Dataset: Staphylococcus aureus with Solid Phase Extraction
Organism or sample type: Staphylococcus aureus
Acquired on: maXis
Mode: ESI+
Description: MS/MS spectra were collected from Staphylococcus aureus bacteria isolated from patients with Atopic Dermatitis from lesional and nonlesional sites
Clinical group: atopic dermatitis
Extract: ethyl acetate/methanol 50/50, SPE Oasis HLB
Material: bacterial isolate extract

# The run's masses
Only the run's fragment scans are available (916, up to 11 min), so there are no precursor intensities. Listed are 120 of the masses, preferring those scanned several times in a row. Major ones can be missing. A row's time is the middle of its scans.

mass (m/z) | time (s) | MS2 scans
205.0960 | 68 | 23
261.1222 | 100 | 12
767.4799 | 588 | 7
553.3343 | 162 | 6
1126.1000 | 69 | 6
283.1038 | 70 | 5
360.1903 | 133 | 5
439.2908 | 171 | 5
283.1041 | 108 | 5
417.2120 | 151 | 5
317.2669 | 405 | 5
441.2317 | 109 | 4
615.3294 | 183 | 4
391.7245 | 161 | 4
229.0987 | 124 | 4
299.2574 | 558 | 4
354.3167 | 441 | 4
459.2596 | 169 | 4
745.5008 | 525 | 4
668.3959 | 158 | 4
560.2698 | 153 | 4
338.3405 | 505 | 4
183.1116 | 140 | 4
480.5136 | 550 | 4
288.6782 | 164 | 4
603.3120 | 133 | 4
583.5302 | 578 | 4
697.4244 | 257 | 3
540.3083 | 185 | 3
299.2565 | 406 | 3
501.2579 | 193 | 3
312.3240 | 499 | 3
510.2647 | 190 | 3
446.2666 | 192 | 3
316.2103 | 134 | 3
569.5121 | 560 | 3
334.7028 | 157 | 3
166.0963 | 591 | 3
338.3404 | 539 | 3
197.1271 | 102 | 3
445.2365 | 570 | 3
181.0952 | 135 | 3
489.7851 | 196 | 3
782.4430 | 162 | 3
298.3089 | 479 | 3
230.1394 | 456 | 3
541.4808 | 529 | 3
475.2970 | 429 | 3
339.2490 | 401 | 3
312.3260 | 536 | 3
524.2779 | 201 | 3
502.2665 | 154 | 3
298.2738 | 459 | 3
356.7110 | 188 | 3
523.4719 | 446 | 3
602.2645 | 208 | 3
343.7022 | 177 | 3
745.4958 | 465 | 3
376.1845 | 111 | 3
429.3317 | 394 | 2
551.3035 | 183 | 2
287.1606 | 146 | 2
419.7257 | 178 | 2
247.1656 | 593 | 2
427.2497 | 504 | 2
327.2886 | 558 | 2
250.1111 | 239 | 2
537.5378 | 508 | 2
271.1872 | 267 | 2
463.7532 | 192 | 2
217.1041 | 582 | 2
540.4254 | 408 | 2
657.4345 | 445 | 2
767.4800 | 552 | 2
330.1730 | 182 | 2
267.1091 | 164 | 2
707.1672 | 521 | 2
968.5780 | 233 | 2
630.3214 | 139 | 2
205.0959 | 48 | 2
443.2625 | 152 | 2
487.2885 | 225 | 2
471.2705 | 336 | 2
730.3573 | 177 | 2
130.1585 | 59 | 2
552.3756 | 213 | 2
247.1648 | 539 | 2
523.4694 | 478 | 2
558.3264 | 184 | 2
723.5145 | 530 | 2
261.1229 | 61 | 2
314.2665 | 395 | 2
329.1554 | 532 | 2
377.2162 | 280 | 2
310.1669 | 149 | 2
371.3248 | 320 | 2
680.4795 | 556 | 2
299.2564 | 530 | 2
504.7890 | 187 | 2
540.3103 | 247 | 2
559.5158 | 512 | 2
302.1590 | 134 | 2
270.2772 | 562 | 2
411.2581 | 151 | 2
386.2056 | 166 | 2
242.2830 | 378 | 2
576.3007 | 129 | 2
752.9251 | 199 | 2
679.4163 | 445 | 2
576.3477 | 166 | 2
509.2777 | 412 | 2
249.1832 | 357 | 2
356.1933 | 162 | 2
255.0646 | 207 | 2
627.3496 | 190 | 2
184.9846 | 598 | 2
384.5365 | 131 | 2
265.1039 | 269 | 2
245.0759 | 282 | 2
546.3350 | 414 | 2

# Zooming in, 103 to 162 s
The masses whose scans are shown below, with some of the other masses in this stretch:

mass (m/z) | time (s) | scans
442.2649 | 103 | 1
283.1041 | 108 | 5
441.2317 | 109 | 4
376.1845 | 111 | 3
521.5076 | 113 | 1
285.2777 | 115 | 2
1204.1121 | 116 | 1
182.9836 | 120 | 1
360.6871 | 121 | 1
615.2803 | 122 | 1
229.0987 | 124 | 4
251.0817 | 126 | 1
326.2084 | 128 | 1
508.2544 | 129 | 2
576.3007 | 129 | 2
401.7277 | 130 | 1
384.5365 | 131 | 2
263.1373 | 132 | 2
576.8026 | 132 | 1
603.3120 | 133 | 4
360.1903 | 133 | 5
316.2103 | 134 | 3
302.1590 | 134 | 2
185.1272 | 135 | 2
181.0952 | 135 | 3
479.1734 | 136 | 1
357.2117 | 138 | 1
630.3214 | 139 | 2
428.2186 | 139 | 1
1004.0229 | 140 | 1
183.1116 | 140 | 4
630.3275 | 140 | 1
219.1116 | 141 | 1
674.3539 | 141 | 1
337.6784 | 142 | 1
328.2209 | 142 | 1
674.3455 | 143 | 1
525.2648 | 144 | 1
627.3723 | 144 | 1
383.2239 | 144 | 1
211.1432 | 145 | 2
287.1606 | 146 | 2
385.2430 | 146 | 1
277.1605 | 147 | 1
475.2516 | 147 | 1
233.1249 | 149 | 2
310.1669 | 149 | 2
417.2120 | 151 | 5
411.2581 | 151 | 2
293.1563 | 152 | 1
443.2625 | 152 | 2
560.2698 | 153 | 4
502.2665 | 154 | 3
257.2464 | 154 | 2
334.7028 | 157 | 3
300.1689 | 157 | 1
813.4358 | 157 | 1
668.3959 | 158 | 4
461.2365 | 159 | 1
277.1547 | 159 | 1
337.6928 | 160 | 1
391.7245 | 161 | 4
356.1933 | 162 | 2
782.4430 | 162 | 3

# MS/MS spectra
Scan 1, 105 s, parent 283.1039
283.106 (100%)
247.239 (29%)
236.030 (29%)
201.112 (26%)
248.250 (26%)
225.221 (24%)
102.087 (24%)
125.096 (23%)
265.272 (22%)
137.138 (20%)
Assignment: Composition C14H16N2NaO3+; not identified further. This ion alone may not settle the call. Some main peaks are unassigned, so the spectrum may be mixed.

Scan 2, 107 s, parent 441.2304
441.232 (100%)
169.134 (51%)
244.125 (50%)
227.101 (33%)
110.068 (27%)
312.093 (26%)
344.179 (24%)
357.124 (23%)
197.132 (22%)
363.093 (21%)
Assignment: Ion C20H33N4O7+, likely [M+H]+ of C20H32N4O7; structure open. A better scan would help confirm this.
Peaks:
169.134 = C9H17N2O+
197.132 = C15H17+
227.101 = C10H15N2O4+
344.179 = C15H26N3O6+ (loss of C5H7NO)
441.232 = precursor

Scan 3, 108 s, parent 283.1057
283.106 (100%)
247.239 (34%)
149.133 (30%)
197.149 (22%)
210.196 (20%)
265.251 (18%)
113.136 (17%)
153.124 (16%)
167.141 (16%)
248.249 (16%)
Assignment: Tentative composition C14H16N2NaO3+. This ion alone may not settle the call. Some main peaks are unassigned, so the spectrum may be mixed.

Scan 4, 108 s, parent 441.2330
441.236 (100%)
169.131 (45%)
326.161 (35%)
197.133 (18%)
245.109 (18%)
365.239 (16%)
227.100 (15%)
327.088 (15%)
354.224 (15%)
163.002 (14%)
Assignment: Composition C20H33N4O7+; not identified further. A better scan would help confirm this.

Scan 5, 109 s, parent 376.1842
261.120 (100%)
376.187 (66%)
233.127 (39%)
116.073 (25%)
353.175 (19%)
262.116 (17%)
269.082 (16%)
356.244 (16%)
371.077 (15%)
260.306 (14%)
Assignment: [M+H]+ of C19H25N3O5; a weak lead is Pro-Tyr-Pro, O=C(NC(Cc1ccc(O)cc1)C(=O)N1CCCC1C(=O)O)C1CCCN1 or something close to it. A better scan would help confirm this.
Peaks:
233.127 = C13H17N2O2+
261.120 = C14H17N2O3+
262.116 = C13H16N3O3+
269.082 = C16H13O4+
376.187 = precursor

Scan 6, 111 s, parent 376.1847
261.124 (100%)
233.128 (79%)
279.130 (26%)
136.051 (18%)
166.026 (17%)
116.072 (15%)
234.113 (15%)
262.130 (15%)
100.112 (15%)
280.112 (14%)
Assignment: [M+H]+ of C19H25N3O5; probably Pro-Tyr-Pro, O=C(NC(Cc1ccc(O)cc1)C(=O)N1CCCC1C(=O)O)C1CCCN1 or a near isomer.
Peaks:
100.112 = C6H14N+
116.072 = C5H10NO2+
136.051 = C6H6N3O+
233.128 = C13H17N2O2+
234.113 = C13H16NO3+
261.124 = C14H17N2O3+
279.130 = C14H19N2O4+ (loss of C5H7NO)

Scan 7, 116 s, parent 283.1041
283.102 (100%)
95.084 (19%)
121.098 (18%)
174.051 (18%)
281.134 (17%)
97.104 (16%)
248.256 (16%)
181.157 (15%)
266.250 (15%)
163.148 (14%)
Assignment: Composition C14H16N2NaO3+; not identified further. This ion alone may not settle the call.

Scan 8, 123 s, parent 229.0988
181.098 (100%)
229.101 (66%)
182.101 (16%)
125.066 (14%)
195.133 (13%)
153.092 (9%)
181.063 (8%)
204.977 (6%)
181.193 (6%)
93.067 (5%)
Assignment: Composition C10H17N2O2S+; not identified further. A better scan would help confirm this.

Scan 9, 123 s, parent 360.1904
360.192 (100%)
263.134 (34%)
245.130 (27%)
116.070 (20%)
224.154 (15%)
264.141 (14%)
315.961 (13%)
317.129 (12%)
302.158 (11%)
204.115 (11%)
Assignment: Ion C19H26N3O4+, likely [M+H]+ of C19H25N3O4; structure open.

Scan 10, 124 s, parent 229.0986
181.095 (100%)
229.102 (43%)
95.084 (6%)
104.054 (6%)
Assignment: Ion C10H17N2O2S+, likely [M+H]+ of C10H16N2O2S; structure open. A better scan would help confirm this.
Peaks:
95.084 = C7H11+
104.054 = C4H10NS+
181.095 = C9H13N2O2+ (loss of CH4S)
Structure candidates for C10H16N2O2S [M+H]+, most likely first:
cyclo(methionylpropyl), CSCCC1NC(=O)C2CCCN2C1=O: 0.23
not listed: 0.77

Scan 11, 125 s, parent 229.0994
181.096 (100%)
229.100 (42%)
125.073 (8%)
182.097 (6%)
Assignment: Ion C10H17N2O2S+, likely [M+H]+ of C10H16N2O2S; structure open. A better scan would help confirm this.
Peaks:
181.096 = C9H13N2O2+ (loss of CH4S)
229.100 = precursor
Structure candidates for C10H16N2O2S [M+H]+, most likely first:
cyclo(methionylpropyl), CSCCC1NC(=O)C2CCCN2C1=O: 0.31
not listed: 0.69

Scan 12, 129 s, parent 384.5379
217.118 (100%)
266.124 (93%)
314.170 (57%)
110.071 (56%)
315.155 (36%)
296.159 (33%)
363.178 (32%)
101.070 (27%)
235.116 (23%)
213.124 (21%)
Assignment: By mass alone: 101.070 C4H9N2O+.

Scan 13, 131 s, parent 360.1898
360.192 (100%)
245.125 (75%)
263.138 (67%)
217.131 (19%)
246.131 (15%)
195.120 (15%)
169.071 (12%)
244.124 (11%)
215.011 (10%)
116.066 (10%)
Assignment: Ion C19H26N3O4+, likely [M+H]+ of C19H25N3O4; structure open. A better scan would help confirm this.
Peaks:
217.131 = C13H17N2O+
245.125 = C14H17N2O2+
263.138 = C14H19N2O3+ (loss of C5H7NO)
360.192 = precursor
Structure candidates for C19H25N3O4 [M+H]+, most likely first:
Pro-Phe-Pro, O=C(NC(Cc1ccccc1)C(=O)N1CCCC1C(=O)O)C1CCCN1: 0.33
Phe-Pro-Pro, NC(Cc1ccccc1)C(=O)N1CCCC1C(=O)N1CCCC1C(=O)O: 0.13
not listed: 0.54

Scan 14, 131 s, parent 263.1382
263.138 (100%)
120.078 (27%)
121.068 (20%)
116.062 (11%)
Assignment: Tentative composition C14H19N2O3+.
Structure candidates for C14H18N2O3 [M+H]+, most likely first:
C=CCNC(=O)NC(Cc1ccccc1)C(=O)OC: 0.10
not listed: 0.90

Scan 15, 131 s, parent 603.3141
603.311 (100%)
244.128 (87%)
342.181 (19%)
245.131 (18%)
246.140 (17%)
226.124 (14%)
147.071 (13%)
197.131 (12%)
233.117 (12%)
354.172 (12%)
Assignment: [M+H]+ of C29H42N6O8; a weak lead is CC(C)C(N)C(=O)N1CCCC1C(=O)NC(Cc1ccc(O)cc1)C(=O)N1CCCC1C(=O)NC(CCC(N)=O)C(=O)O or something close to it. A better scan would help confirm this.
Peaks:
197.131 = C15H17+
226.124 = C15H16NO+
233.117 = C14H17O3+
244.128 = C10H18N3O4+
342.181 = C19H24N3O3+
603.311 = precursor

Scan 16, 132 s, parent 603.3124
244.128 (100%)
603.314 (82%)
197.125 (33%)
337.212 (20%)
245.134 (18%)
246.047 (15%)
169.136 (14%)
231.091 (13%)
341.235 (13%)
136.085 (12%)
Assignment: Ion C29H43N6O8+, likely [M+H]+ of C29H42N6O8; structure open.
Peaks:
197.125 = C5H17N4O4+
244.128 = C10H18N3O4+
246.047 = C6H8N5O6+
603.314 = precursor
Structure candidates for C29H42N6O8 [M+H]+, most likely first:
CC(C)C(N)C(=O)N1CCCC1C(=O)NC(Cc1ccc(O)cc1)C(=O)N1CCCC1C(=O)NC(CCC(N)=O)C(=O)O: 0.38
CC(C)C(NC(=O)C1CCCN1)C(=O)NC(Cc1ccc(O)cc1)C(=O)NC(CCC(N)=O)C(=O)N1CCCC1C(=O)O (in silico): 0.03
not listed: 0.59

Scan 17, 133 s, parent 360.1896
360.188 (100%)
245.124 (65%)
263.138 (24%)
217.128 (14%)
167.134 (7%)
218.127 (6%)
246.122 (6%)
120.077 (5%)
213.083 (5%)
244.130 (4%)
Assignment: Composition C19H26N3O4+; not identified further. A better scan would help confirm this.

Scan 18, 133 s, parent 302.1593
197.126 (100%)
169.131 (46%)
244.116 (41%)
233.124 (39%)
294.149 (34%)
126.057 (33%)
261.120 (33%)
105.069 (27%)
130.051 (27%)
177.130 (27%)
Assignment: Tentative composition C14H24NO6+. A better scan would help confirm this.

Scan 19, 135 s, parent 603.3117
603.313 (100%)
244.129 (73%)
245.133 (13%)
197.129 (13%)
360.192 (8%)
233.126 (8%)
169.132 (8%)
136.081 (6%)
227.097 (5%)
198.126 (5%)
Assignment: [M+H]+ of C29H42N6O8; probably CC(C)C(N)C(=O)N1CCCC1C(=O)NC(Cc1ccc(O)cc1)C(=O)N1CCCC1C(=O)NC(CCC(N)=O)C(=O)O or a near isomer.
Peaks:
169.132 = C9H17N2O+
197.129 = C10H17N2O2+
198.126 = C14H16N+
227.097 = C5H15N4O6+
233.126 = C13H17N2O2+
244.129 = C10H18N3O4+
603.313 = precursor

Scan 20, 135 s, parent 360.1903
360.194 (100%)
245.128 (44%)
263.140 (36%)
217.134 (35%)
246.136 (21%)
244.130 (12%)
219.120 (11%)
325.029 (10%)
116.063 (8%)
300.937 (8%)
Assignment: [M+H]+ of C19H25N3O4; a weak lead is Pro-Phe-Pro, O=C(NC(Cc1ccccc1)C(=O)N1CCCC1C(=O)O)C1CCCN1 or something close to it. Likely class: Polypeptides. A better scan would help confirm this.
Peaks:
217.134 = C13H17N2O+
245.128 = C14H17N2O2+
360.194 = precursor

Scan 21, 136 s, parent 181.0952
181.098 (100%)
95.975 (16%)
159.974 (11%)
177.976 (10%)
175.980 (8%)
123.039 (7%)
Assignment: Tentative composition C9H13N2O2+. Possibly formed in the source.

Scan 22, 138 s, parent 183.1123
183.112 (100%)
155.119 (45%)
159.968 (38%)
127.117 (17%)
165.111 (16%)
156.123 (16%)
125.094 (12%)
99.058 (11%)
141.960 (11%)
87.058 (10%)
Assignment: Composition C9H15N2O2+; not identified further. A better scan would help confirm this.

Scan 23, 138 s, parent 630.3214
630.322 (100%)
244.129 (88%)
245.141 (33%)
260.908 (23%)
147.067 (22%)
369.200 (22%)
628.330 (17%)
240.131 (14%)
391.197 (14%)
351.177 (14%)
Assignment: Ion C30H44N7O8+, likely [M+H]+ of C30H43N7O8; structure open. A better scan would help confirm this.
Peaks:
245.141 = C13H17N4O+
630.322 = precursor
Structure candidates for C30H43N7O8 [M+H]+, most likely first:
NCCCCC(NC(=O)C1CCC(=O)N1)C(=O)NC(Cc1ccccc1)C(=O)N1CCCC1C(=O)NC(CCC(N)=O)C(=O)O (in silico): 0.18
not listed: 0.82

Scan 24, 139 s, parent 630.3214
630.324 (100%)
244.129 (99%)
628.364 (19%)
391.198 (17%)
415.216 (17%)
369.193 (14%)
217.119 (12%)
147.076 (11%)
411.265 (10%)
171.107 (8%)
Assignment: Ion C30H44N7O8+, likely [M+H]+ of C30H43N7O8; structure open. A better scan would help confirm this.
Peaks:
147.076 = C5H11N2O3+
415.216 = C18H31N4O7+
630.324 = precursor
Structure candidates for C30H43N7O8 [M+H]+, most likely first:
NCCCCC(NC(=O)C1CCC(=O)N1)C(=O)NC(Cc1ccccc1)C(=O)N1CCCC1C(=O)NC(CCC(N)=O)C(=O)O (in silico): 0.18
not listed: 0.82

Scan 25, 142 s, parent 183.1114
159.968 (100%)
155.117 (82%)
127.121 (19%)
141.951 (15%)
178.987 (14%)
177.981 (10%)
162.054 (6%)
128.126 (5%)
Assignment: Mass differences fit CO to 155.117. By mass alone: 127.121 C7H15N2+.

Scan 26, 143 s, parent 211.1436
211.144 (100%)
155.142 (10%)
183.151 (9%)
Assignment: Ion C11H19N2O2+, likely [M+H]+ of C11H18N2O2; structure open. Likely class: Carboxylic acids and derivatives. A better scan would help confirm this.
Peaks:
155.142 = C10H19O+ (loss of CN2O)
211.144 = precursor
Structure candidates for C11H18N2O2 [M+H]+, most likely first:
Cyclo(proline-leucine), CC(C)CC1NC(=O)C2CCCN2C1=O: 0.29
not listed: 0.71

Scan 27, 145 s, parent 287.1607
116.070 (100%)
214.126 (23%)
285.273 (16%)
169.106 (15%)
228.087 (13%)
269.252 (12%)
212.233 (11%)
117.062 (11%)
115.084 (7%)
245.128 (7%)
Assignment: Ion C13H23N2O5+, likely [M+H]+ of C13H22N2O5; structure open. A better scan would help confirm this.
Peaks:
116.070 = C5H10NO2+
228.087 = C10H14NO5+ (loss of C3H9N)

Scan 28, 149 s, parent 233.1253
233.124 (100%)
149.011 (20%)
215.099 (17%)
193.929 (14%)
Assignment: Comes out with scan 26, and together they fit one molecule, C11H18N2O2, as [M+H]+ there and [M+Na]+ here. So this ion is probably C11H18N2NaO2+.

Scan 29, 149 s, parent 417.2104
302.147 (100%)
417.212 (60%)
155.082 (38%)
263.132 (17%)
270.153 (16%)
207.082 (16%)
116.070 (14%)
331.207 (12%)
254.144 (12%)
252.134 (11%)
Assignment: Ion C21H29N4O5+, likely [M+H]+ of C21H28N4O5; structure open. A better scan would help confirm this.
Peaks:
116.070 = C5H10NO2+
155.082 = C7H11N2O2+
207.082 = C15H11O+
252.134 = C12H18N3O3+
263.132 = C9H19N4O5+
302.147 = C16H20N3O3+
417.212 = precursor
Structure candidates for C21H28N4O5 [M+H]+, most likely first:
NCC(=O)N1CCCC1C(=O)NC(Cc1ccccc1)C(=O)N1CCCC1C(=O)O (in silico): 0.14
not listed: 0.86

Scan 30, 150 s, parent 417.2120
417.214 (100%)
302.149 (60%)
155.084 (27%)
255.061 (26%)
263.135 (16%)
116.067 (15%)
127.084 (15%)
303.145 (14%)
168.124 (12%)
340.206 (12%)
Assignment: Ion C21H29N4O5+, likely [M+H]+ of C21H28N4O5; structure open. A better scan would help confirm this.
Peaks:
127.084 = C6H11N2O+
155.084 = C12H11+
263.135 = C9H19N4O5+
302.149 = C16H20N3O3+
417.214 = precursor
Structure candidates for C21H28N4O5 [M+H]+, most likely first:
NCC(=O)N1CCCC1C(=O)NC(Cc1ccccc1)C(=O)N1CCCC1C(=O)O (in silico): 0.14
not listed: 0.86

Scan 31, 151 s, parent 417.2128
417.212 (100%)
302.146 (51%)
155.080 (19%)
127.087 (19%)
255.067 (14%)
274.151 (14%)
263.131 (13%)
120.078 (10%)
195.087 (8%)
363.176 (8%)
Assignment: Ion C21H29N4O5+, likely [M+H]+ of C21H28N4O5; structure open. Likely class: Polypeptides. A better scan would help confirm this.
Peaks:
127.087 = C6H11N2O+
155.080 = C7H11N2O2+
195.087 = C8H11N4O2+
302.146 = C16H20N3O3+
417.212 = precursor
Structure candidates for C21H28N4O5 [M+H]+, most likely first:
NCC(=O)N1CCCC1C(=O)NC(Cc1ccccc1)C(=O)N1CCCC1C(=O)O (in silico): 0.14
not listed: 0.86

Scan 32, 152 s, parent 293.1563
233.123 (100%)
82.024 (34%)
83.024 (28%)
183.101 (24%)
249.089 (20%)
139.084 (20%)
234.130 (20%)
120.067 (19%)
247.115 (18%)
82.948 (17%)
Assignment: Mass differences fit C2H6O to 247.115. By mass alone: 83.024 C3H3N2O+.

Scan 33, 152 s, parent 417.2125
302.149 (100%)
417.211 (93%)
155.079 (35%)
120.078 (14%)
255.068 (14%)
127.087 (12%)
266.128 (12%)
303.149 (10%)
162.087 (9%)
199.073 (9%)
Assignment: Ion C21H29N4O5+, likely [M+H]+ of C21H28N4O5; structure open. A better scan would help confirm this.
Peaks:
127.087 = C6H11N2O+
155.079 = C7H11N2O2+
162.087 = C5H12N3O3+
266.128 = C16H16N3O+
302.149 = C16H20N3O3+
303.149 = C20H19N2O+
417.211 = precursor
Structure candidates for C21H28N4O5 [M+H]+, most likely first:
NCC(=O)N1CCCC1C(=O)NC(Cc1ccccc1)C(=O)N1CCCC1C(=O)O (in silico): 0.14
not listed: 0.86

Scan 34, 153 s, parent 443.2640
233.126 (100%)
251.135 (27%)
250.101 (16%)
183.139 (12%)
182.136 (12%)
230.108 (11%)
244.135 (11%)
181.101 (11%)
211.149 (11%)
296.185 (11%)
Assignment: Composition C22H36N4NaO4+; not identified further. A better scan would help confirm this.
Peaks:
181.101 = C14H13+
183.139 = C11H19O2+
211.149 = C16H19+
244.135 = C15H18NO2+

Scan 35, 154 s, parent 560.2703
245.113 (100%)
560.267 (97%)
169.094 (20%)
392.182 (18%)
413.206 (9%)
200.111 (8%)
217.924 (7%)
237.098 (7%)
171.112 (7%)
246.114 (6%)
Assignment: [M+H]+ of C27H37N5O8; probably CC(N)C(=O)N1CCCC1C(=O)NC(Cc1ccccc1)C(=O)N1CCCC1C(=O)NC(CCC(=O)O)C(=O)O or a near isomer. A better scan would help confirm this.
Peaks:
171.112 = C8H15N2O2+
245.113 = C10H17N2O5+
560.267 = precursor

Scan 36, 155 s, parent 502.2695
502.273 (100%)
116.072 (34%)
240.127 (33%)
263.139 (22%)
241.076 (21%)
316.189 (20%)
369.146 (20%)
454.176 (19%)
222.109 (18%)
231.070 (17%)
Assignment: Tentative composition C22H40N5O6S+. This ion alone may not settle the call.
Peaks:
369.146 = C17H25N2O5S+
502.273 = precursor

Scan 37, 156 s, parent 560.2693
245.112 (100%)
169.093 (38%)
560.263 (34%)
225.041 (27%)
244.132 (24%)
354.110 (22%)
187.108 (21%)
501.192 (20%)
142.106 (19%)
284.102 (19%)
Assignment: [M+H]+ of C27H37N5O8; probably CC(N)C(=O)N1CCCC1C(=O)NC(Cc1ccccc1)C(=O)N1CCCC1C(=O)NC(CCC(=O)O)C(=O)O or a near isomer. A better scan would help confirm this.
Peaks:
187.108 = C8H15N2O3+
244.132 = C15H18NO2+
245.112 = C10H17N2O5+
284.102 = C15H14N3O3+
354.110 = C18H16N3O5+
501.192 = C24H29N4O8+ (loss of C3H9N)

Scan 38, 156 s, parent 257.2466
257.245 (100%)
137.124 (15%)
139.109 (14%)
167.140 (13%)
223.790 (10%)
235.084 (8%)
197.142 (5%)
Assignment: Composition C16H33O2+; not identified further. A better scan would help confirm this.

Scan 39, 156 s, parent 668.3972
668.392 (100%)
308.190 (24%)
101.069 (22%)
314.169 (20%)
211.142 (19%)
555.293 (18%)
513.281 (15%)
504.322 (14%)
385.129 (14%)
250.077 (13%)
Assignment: Tentative composition C31H54N7O9+. A better scan would help confirm this.
Peaks:
211.142 = C11H19N2O2+
250.077 = C6H12N5O6+
308.190 = C11H26N5O5+
555.293 = C28H39N6O6+
668.392 = precursor
Structure candidates for C31H53N7O9 [M+H]+, most likely first:
CCC(C)C(N)C(=O)N1CCCC1C(=O)N1CCCC1C(=O)NC(CC(C)C)C(=O)NC(C(=O)NC(CCC(N)=O)C(=O)O)C(C)O: 0.24
not listed: 0.76

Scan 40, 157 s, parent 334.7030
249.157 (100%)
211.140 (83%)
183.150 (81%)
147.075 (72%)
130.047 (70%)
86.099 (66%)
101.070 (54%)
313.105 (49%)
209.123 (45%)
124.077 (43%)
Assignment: By mass alone: 101.070 C4H9N2O+.

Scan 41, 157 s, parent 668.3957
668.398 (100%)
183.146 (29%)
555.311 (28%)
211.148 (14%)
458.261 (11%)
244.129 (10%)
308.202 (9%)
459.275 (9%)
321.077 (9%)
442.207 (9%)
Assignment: Tentative composition C31H54N7O9+.
Structure candidates for C31H53N7O9 [M+H]+, most likely first:
CCC(C)C(N)C(=O)N1CCCC1C(=O)N1CCCC1C(=O)NC(CC(C)C)C(=O)NC(C(=O)NC(CCC(N)=O)C(=O)O)C(C)O: 0.32
CCC(C)C(NC(=O)C1CCCN1C(=O)C(N)C(C)O)C(=O)NC(CC(C)C)C(=O)N1CCCC1C(=O)NC(CCC(N)=O)C(=O)O: 0.04
not listed: 0.64

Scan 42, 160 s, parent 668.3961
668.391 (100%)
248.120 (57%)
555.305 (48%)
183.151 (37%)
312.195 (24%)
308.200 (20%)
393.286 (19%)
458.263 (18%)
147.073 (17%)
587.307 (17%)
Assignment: Tentative composition C31H54N7O9+.
Peaks:
248.120 = C16H14N3+
555.305 = C26H43N4O9+
668.391 = precursor
Structure candidates for C31H53N7O9 [M+H]+, most likely first:
CCC(C)C(N)C(=O)N1CCCC1C(=O)N1CCCC1C(=O)NC(CC(C)C)C(=O)NC(C(=O)NC(CCC(N)=O)C(=O)O)C(C)O: 0.19
not listed: 0.81

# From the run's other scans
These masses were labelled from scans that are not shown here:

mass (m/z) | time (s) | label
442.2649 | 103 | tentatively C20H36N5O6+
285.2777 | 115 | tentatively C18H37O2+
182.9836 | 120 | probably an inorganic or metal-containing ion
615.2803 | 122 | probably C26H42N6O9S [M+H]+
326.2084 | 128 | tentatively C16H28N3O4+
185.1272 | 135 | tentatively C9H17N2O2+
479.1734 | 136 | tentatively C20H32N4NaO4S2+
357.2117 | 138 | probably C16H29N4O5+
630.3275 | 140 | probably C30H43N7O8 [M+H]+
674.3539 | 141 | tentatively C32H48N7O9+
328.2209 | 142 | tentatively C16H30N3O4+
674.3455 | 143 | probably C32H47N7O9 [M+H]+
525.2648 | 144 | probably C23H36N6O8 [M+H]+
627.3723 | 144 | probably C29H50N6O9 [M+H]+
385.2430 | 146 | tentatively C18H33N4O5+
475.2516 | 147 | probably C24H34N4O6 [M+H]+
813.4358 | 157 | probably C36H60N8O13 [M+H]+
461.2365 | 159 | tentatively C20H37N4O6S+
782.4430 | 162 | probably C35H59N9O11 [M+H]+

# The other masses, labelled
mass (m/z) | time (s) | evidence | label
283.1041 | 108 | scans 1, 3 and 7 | probably C14H16N2NaO3+ (the spectrum may be mixed)
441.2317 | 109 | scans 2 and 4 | probably C20H32N4O7 [M+H]+
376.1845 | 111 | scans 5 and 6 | likely Pro-Tyr-Pro or an isomer, C19H25N3O5 [M+H]+
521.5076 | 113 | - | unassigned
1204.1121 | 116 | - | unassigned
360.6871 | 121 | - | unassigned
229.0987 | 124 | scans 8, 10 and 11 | probably C10H16N2O2S [M+H]+
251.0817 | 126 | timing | probably [M+Na]+ of the molecule that gives 229.0987 (C10H16N2O2S)
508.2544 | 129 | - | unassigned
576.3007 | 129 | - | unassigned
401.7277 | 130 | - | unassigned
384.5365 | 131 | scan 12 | unassigned
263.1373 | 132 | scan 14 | tentatively C14H19N2O3+
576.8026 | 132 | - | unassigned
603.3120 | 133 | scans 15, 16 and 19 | likely CC(C)C(N)C(=O)N1CCCC1C(=O)NC(Cc1ccc(O)cc1)C(=O)N1CCCC1C(=O)NC(CCC(N)=O)C(=O)O or an isomer, C29H42N6O8 [M+H]+
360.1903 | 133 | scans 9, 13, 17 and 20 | tentatively Pro-Phe-Pro or an isomer, C19H25N3O4 [M+H]+
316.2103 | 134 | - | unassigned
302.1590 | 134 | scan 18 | tentatively C14H24NO6+
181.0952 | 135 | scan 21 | tentatively C9H13N2O2+
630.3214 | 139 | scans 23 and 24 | probably C30H43N7O8 [M+H]+
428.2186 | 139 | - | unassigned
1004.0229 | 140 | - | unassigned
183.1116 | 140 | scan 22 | probably C9H15N2O2+
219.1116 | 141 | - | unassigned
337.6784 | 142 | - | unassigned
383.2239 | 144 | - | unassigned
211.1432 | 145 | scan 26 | probably C11H18N2O2 [M+H]+
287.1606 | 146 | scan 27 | probably C13H22N2O5 [M+H]+
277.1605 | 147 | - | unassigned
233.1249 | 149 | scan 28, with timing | probably [M+Na]+ of the molecule that gives 211.1432 (C11H18N2O2)
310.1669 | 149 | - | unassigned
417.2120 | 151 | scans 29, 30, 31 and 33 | probably C21H28N4O5 [M+H]+
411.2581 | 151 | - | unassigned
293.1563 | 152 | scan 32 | unassigned
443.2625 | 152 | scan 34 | probably C22H36N4NaO4+
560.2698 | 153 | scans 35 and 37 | likely CC(N)C(=O)N1CCCC1C(=O)NC(Cc1ccccc1)C(=O)N1CCCC1C(=O)NC(CCC(=O)O)C(=O)O or an isomer, C27H37N5O8 [M+H]+
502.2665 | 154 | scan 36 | tentatively C22H40N5O6S+
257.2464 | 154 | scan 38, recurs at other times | probably C16H33O2+ (perhaps background, or a peak's tail)
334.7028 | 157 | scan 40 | unassigned
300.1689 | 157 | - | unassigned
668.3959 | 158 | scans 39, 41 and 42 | tentatively C31H54N7O9+
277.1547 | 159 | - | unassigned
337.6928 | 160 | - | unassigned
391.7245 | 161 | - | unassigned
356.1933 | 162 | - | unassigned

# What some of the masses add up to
- At 124 s, 2 masses probably come from one molecule, C10H16N2O2S: 229.0987 [M+H]+ and 251.0817 [M+Na]+.
- At 145 s, 2 masses probably come from one molecule, C11H18N2O2: 211.1432 [M+H]+ and 233.1249 [M+Na]+.